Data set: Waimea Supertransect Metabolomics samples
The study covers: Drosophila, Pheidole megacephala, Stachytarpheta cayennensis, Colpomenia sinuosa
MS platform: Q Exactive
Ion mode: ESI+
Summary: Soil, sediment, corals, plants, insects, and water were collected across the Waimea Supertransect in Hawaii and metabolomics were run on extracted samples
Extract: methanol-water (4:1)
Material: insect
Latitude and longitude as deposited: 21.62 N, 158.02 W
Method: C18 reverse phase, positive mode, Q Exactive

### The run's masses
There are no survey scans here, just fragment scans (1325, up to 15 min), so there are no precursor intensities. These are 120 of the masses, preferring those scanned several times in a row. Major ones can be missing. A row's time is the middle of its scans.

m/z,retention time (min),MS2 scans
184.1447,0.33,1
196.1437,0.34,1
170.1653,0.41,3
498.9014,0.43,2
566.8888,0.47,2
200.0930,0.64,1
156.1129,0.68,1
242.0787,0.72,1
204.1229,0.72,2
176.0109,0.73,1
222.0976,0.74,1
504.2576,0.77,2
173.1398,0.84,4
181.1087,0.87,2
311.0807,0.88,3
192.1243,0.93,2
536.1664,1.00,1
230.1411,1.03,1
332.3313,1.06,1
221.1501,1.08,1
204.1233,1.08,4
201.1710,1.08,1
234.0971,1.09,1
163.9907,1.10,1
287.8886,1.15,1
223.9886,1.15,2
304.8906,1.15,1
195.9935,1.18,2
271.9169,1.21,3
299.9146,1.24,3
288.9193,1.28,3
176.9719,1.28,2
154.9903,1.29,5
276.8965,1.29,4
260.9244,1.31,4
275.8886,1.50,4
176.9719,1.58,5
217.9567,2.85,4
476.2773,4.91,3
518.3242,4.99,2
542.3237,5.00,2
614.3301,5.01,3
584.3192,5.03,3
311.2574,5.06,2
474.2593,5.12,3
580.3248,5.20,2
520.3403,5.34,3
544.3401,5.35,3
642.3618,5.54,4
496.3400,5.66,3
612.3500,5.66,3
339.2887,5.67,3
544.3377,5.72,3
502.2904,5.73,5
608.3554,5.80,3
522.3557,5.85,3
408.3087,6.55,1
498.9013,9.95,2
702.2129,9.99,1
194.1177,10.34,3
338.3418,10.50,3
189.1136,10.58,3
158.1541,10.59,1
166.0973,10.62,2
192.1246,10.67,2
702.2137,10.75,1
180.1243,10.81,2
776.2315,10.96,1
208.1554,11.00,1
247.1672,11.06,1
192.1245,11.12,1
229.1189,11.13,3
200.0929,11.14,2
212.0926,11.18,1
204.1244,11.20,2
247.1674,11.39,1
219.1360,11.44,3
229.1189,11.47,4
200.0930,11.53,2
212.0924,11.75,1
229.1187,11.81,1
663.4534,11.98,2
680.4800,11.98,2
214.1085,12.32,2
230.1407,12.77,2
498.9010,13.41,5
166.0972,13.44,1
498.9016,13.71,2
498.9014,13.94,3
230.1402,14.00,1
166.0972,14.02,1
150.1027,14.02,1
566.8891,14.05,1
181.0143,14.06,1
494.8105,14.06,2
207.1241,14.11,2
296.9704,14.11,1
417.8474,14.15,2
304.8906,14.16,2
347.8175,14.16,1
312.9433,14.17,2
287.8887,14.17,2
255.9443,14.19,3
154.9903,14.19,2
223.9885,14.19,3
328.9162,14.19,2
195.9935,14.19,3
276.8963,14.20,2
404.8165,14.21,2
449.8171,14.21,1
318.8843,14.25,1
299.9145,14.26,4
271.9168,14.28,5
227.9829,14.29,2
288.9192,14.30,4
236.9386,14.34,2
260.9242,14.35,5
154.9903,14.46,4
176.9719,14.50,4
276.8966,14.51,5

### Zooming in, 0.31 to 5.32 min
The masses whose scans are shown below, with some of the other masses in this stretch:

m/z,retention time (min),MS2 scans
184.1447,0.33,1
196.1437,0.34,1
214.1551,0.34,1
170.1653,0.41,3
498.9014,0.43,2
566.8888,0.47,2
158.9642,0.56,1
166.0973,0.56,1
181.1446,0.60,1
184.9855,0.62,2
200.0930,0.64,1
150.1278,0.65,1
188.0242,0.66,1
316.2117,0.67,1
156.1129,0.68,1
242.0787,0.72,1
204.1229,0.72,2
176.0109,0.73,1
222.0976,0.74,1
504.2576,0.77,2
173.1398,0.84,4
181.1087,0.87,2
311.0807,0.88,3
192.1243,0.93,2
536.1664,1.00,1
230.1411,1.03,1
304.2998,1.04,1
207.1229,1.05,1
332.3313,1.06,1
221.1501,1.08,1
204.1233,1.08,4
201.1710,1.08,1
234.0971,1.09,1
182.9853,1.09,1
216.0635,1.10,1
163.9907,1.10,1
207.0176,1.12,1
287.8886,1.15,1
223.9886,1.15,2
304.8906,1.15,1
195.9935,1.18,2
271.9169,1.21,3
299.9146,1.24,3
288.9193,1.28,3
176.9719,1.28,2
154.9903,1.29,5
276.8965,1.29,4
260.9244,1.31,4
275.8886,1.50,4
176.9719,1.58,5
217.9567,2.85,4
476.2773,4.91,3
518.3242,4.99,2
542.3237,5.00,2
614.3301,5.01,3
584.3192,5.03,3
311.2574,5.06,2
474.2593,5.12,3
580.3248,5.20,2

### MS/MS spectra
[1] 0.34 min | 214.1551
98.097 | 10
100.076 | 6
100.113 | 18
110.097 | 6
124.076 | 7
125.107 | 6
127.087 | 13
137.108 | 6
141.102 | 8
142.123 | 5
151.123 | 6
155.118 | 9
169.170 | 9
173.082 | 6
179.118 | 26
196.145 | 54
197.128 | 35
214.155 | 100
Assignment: Composition C10H20N3O2+; not identified further.
Annotated peaks:
- 214.155 C10H20N3O2+ precursor
- 197.128 C10H17N2O2+
- 196.145 C10H18N3O+
- 179.118 C10H15N2O+
- 151.123 C9H15N2+
- 142.123 C8H16NO+
- 141.102 C7H13N2O+
- 137.108 C8H13N2+
- 127.087 C6H11N2O+
- 125.107 C7H13N2+
- 124.076 C7H10NO+
- 110.097 C7H12N+
- 100.113 C6H14N+
- 100.076 C5H10NO+
- 98.097 C6H12N+

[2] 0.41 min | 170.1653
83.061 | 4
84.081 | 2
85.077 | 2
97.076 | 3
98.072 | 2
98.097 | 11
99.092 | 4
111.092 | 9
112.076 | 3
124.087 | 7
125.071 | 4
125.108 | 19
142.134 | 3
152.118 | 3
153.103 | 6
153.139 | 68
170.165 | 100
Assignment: Composition C9H20N3+; not identified further.
Annotated peaks:
- 170.165 C9H20N3+ precursor
- 153.139 C9H17N2+
- 142.134 C7H16N3+
- 125.108 C7H13N2+
- 111.092 C6H11N2+
- 99.092 C5H11N2+
- 98.097 C6H12N+
- 97.076 C5H9N2+
- 83.061 C4H7N2+

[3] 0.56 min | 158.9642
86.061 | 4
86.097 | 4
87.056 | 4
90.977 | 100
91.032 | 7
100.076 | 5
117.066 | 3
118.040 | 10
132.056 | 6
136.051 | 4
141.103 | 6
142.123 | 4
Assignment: No formula scored well. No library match.

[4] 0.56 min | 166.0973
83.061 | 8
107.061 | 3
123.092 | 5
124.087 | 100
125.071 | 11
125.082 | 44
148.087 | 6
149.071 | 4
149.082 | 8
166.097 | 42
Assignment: C8H12N3O+; most likely C8H11N3O as [M+H]+. No structure assigned.
Chance of each structure for C8H11N3O [M+H]+:
- 0.09 N-(2,5-dimethylpyrimidin-4-yl)acetamide, CC(=O)Nc1nc(C)ncc1C (in silico)
- 0.04 CC(=O)Nc1cnc(C)nc1C (in silico)
- 0.04 CC(=O)Nc1nc(C)cnc1C (in silico)
- 0.83 not listed
Annotated peaks:
- 166.097 C8H12N3O+ precursor
- 149.071 C8H9N2O+
- 148.087 C8H10N3+
- 125.071 C6H9N2O+
- 124.087 C6H10N3+
- 123.092 C7H11N2+
- 83.061 C4H7N2+

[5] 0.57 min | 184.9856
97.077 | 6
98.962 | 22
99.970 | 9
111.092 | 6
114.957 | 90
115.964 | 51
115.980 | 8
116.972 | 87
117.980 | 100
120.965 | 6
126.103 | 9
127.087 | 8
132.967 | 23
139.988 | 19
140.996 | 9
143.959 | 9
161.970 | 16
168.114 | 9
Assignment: Likely inorganic or metal-containing ion.

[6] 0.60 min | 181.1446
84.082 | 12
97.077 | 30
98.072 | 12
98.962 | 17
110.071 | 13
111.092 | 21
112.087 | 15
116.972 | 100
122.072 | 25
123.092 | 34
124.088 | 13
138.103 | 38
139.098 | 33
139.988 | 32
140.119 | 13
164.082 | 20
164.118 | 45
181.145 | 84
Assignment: Best ion formula, uncertain: C9H17N4+.
Annotated peaks:
- 181.145 C9H17N4+ precursor
- 164.118 C9H14N3+
- 140.119 C7H14N3+
- 139.098 C6H11N4+
- 138.103 C7H12N3+
- 124.088 C6H10N3+
- 123.092 C7H11N2+
- 122.072 C6H8N3+
- 112.087 C5H10N3+
- 111.092 C6H11N2+
- 110.071 C5H8N3+
- 98.072 C4H8N3+
- 97.077 C5H9N2+
- 84.082 C5H10N+

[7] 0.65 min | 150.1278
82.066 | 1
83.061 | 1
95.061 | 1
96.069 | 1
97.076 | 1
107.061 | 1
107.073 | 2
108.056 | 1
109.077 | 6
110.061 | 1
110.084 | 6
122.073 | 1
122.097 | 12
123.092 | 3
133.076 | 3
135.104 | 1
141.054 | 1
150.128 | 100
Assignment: Composition C10H16N+; not identified further.

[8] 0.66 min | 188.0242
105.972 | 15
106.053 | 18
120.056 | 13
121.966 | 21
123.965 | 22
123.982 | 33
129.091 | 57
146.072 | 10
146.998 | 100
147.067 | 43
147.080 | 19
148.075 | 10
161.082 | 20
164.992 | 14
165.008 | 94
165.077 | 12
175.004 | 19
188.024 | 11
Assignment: Reads as iron adduct ion (FeC5H12N2O2+). This scan alone may not settle the call.

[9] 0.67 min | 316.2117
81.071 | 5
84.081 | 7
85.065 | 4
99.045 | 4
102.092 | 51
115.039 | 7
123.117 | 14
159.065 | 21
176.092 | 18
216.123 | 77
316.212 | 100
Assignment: [M+H]+ of C16H29NO5; best candidate, uncertain: COC(=O)CCC(=O)OCCN1C(C)(C)CC(O)CC1(C)C.
Chance of each structure for C16H29NO5 [M+H]+:
- 0.65 COC(=O)CCC(=O)OCCN1C(C)(C)CC(O)CC1(C)C
- 0.06 C=C(CC(=O)OC)OOCCN1C(C)(C)CC(O)CC1(C)C
- 0.03 COC(=O)CCC(=O)OCCN1C(C)(C)CCC(O)C1(C)C
- 0.26 not listed
Annotated peaks:
- 316.212 C16H30NO5+ precursor
- 216.123 C10H18NO4+
- 176.092 C7H14NO4+
- 159.065 C7H11O4+
- 123.117 C9H15+
- 115.039 C5H7O3+
- 102.092 C5H12NO+
- 99.045 C5H7O2+
- 85.065 C5H9O+
- 84.081 C5H10N+
- 81.071 C6H9+

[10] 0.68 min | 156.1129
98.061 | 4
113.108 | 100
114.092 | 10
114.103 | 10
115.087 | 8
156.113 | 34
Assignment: Composition C7H14N3O+; not identified further.
Annotated peaks:
- 156.113 C7H14N3O+ precursor
- 115.087 C5H11N2O+
- 114.103 C5H12N3+
- 114.092 C6H12NO+
- 113.108 C6H13N2+

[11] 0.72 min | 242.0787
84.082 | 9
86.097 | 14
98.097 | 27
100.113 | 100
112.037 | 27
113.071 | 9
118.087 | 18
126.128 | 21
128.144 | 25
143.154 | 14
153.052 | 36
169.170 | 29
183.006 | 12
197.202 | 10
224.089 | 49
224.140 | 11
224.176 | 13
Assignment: Best ion formula, uncertain: C9H17KNO4+. Another ion of the same compound would help confirm this.

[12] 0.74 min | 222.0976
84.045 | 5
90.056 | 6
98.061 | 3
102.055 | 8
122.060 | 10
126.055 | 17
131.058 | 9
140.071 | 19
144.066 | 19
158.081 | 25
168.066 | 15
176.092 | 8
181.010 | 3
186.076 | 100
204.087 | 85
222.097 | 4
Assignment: C8H16NO6+; most likely C8H15NO6 as [M+H]+. No structure assigned.
Annotated peaks:
- 222.097 C8H16NO6+ precursor
- 204.087 C8H14NO5+
- 186.076 C8H12NO4+
- 176.092 C7H14NO4+
- 168.066 C8H10NO3+
- 158.081 C7H12NO3+
- 144.066 C6H10NO3+
- 140.071 C7H10NO2+
- 126.055 C6H8NO2+
- 122.060 C7H8NO+
- 102.055 C4H8NO2+
- 90.056 C3H8NO2+
- 84.045 C4H6NO+

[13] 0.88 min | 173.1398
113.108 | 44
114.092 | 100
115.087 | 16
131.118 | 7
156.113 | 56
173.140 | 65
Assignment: [M+H]+, C7H16N4O, CC(=O)NCCCCN=C(N)N, Acetylagmatine [level 2].
Annotated peaks:
- 173.140 C7H17N4O+ precursor
- 156.113 C7H14N3O+
- 131.118 C6H15N2O+
- 115.087 C5H11N2O+
- 114.092 C6H12NO+
- 113.108 C6H13N2+

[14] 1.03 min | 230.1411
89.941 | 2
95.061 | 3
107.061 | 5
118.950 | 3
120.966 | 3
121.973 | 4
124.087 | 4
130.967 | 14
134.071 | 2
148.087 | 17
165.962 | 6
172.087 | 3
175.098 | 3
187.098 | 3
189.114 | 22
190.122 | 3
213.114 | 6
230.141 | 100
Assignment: Best ion formula, uncertain: C12H16N5+.
Annotated peaks:
- 230.141 C12H16N5+ precursor
- 213.114 C12H13N4+
- 190.122 C10H14N4+•
- 189.114 C10H13N4+
- 187.098 C10H11N4+
- 175.098 C9H11N4+
- 172.087 C10H10N3+
- 148.087 C8H10N3+
- 134.071 C7H8N3+
- 124.087 C6H10N3+
- 107.061 C6H7N2+
- 95.061 C5H7N2+

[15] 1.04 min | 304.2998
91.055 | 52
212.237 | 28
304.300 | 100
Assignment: Benzododecinium, CCCCCCCCCCCC[N+](C)(C)Cc1ccccc1 or a close isomer (C21H38N, [M]+). Class: Benzene and substituted derivatives.
Chance of each structure for C21H38N [M]+:
- 0.48 Benzododecinium, CCCCCCCCCCCC[N+](C)(C)Cc1ccccc1
- 0.52 not listed
Annotated peaks:
- 304.300 C21H38N+ precursor
- 212.237 C14H30N+
- 91.055 C7H7+

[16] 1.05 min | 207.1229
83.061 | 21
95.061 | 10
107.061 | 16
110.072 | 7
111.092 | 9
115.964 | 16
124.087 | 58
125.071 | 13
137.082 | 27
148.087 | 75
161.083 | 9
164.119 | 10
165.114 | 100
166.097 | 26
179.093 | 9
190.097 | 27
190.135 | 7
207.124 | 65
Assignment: Precursor loses NH3 to 190.097, C2H2O to 165.114. Low-mass fragments fit 164.119 C9H14N3+, 161.083 C8H9N4+, 125.071 C6H9N2O+, 124.087 C6H10N3+, 111.092 C6H11N2+, 110.072 C5H8N3+, 107.061 C6H7N2+, 95.061 C5H7N2+, 83.061 C4H7N2+. No formula scored well. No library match.

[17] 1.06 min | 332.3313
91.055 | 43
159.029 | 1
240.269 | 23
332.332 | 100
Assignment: Tentatively Benzyl-dimethyl-tetradecylammonium, CCCCCCCCCCCCCC[N+](C)(C)Cc1ccccc1 or a related isomer (C23H42N, [M]+). Class: Benzene and substituted derivatives.
Annotated peaks:
- 332.332 C23H42N+ precursor
- 240.269 C16H34N+
- 91.055 C7H7+

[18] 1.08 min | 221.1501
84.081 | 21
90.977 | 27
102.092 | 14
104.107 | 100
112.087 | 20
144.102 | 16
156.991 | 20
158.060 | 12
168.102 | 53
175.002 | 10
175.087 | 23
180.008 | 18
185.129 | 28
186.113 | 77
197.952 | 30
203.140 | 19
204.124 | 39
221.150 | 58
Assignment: Best ion formula, uncertain: C9H21N2O4+.
Chance of each structure for C9H17NO4 [M+NH4]+:
- 0.10 hyacinthacine B7, CC1CC(O)C2C(O)C(O)C(CO)N12
- 0.90 not listed
Annotated peaks:
- 221.150 C9H21N2O4+ precursor
- 204.124 C9H18NO4+
- 203.140 C9H19N2O3+
- 186.113 C9H16NO3+
- 185.129 C9H17N2O2+
- 168.102 C9H14NO2+
- 144.102 C7H14NO2+
- 104.107 C5H14NO+
- 102.092 C5H12NO+
- 84.081 C5H10N+

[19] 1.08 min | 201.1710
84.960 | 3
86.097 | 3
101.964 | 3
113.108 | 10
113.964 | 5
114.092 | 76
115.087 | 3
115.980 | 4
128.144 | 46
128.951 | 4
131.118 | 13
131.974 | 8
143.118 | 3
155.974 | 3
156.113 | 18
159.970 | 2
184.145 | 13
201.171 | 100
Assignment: C9H21N4O+; most likely C9H20N4O as [M+H]+. No structure assigned.
Annotated peaks:
- 201.171 C9H21N4O+ precursor
- 184.145 C9H18N3O+
- 156.113 C7H14N3O+
- 143.118 C7H15N2O+
- 131.118 C6H15N2O+
- 128.144 C8H18N+
- 115.087 C5H11N2O+
- 114.092 C6H12NO+
- 113.108 C6H13N2+

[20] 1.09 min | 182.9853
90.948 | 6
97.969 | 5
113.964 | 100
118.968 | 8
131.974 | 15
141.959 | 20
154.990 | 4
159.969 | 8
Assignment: Likely inorganic or metal-containing ion.

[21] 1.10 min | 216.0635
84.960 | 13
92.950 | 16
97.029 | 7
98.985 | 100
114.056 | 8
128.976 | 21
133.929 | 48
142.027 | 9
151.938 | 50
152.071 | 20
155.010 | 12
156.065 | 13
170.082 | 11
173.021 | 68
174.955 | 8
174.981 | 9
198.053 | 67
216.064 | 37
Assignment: Composition C10H11NNaO3+; not identified further. Another ion of the same compound would help confirm this.
Annotated peaks:
- 216.064 C10H11NNaO3+ precursor
- 198.053 C10H9NNaO2+
- 173.021 C8H6NaO3+
- 156.065 C7H10NO3+
- 152.071 C8H10NO2+
- 142.027 C7H5NNaO+
- 114.056 C5H8NO2+
- 97.029 C5H5O2+

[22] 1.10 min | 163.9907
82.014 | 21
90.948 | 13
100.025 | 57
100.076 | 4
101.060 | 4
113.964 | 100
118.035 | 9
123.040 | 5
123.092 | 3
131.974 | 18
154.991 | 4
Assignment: Reads as iron adduct ion (FeC5H6N3+).

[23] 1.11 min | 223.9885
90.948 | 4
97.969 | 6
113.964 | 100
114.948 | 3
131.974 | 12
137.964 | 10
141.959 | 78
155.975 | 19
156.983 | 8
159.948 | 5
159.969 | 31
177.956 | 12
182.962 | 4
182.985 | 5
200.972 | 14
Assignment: Likely inorganic or metal-containing ion.

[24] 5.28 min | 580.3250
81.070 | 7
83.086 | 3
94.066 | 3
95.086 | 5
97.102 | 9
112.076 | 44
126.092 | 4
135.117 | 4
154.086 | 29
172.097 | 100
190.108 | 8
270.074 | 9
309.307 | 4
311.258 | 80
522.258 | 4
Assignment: C27H51NO10P+; most likely C27H50NO10P as [M+H]+. No structure assigned. Class: Glycerophospholipids.
Chance of each structure for C27H50NO10P [M+H]+:
- 0.11 CCCCCCC=CCCCCCCCC(=O)OCC(O)COP(=O)(O)OCC(NC(=O)CCCC)C(=O)O
- 0.03 CCCCCCC=CCCCCCCCC(=O)OCC(O)COP(=O)(O)OCCNC(=O)CCCCC(=O)O (in silico)
- 0.86 not listed
Annotated peaks:
- 190.108 C8H16NO4+
- 172.097 C8H14NO3+
- 154.086 C8H12NO2+
- 135.117 C10H15+
- 112.076 C6H10NO+
- 97.102 C7H13+
- 95.086 C7H11+
- 81.070 C6H9+

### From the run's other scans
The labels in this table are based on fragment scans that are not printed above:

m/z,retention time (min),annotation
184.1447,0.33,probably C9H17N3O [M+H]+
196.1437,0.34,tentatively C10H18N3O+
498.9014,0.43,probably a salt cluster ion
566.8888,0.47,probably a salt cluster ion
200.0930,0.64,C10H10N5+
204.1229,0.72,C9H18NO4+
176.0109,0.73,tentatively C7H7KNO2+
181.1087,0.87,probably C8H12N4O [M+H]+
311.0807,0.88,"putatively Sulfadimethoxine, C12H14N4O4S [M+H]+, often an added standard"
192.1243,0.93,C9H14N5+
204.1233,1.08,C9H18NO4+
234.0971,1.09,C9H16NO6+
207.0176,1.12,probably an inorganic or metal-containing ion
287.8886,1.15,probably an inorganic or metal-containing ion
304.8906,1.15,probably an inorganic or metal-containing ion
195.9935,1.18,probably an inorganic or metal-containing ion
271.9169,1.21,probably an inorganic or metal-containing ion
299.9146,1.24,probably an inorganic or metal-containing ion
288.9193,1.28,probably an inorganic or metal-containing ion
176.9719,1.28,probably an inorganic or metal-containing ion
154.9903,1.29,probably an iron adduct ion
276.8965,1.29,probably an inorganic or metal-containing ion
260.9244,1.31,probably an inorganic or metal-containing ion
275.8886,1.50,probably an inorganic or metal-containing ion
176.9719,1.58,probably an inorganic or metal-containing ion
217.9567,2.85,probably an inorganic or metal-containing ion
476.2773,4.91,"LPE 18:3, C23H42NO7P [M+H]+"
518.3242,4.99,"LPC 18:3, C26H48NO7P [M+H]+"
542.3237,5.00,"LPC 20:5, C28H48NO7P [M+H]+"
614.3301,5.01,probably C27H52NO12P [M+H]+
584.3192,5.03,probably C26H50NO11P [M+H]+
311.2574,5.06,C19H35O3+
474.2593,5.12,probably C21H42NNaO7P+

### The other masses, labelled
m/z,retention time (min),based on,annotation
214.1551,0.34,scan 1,C10H20N3O2+
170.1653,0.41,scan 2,C9H20N3+
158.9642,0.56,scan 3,not assigned
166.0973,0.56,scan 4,probably C8H11N3O [M+H]+
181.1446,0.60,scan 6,tentatively C9H17N4+
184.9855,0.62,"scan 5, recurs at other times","probably an inorganic or metal-containing ion (perhaps background, or a peak's tail)"
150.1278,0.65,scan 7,probably C10H16N+
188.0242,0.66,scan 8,probably an iron adduct ion
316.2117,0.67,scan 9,"tentatively COC(=O)CCC(=O)OCCN1C(C)(C)CC(O)CC1(C)C, C16H29NO5 [M+H]+, usually a lab contaminant"
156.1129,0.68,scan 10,C7H14N3O+
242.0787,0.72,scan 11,tentatively C9H17KNO4+
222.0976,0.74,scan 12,probably C8H15NO6 [M+H]+
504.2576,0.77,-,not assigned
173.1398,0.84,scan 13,"putatively Acetylagmatine, C7H16N4O [M+H]+"
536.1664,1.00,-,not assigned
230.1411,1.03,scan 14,tentatively C12H16N5+
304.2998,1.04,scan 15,"Benzododecinium or an isomer, C21H38N [M]+, usually a lab contaminant"
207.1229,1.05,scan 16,not assigned
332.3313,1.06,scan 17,"tentatively Benzyl-dimethyl-tetradecylammonium or an isomer, C23H42N [M]+, usually a lab contaminant"
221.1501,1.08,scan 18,tentatively C9H21N2O4+
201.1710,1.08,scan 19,probably C9H20N4O [M+H]+
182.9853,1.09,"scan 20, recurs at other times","probably an inorganic or metal-containing ion (perhaps background, or a peak's tail)"
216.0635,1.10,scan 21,probably C10H11NNaO3+
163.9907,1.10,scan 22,probably an iron adduct ion
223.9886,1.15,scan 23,probably an inorganic or metal-containing ion
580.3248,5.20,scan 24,probably C27H50NO10P [M+H]+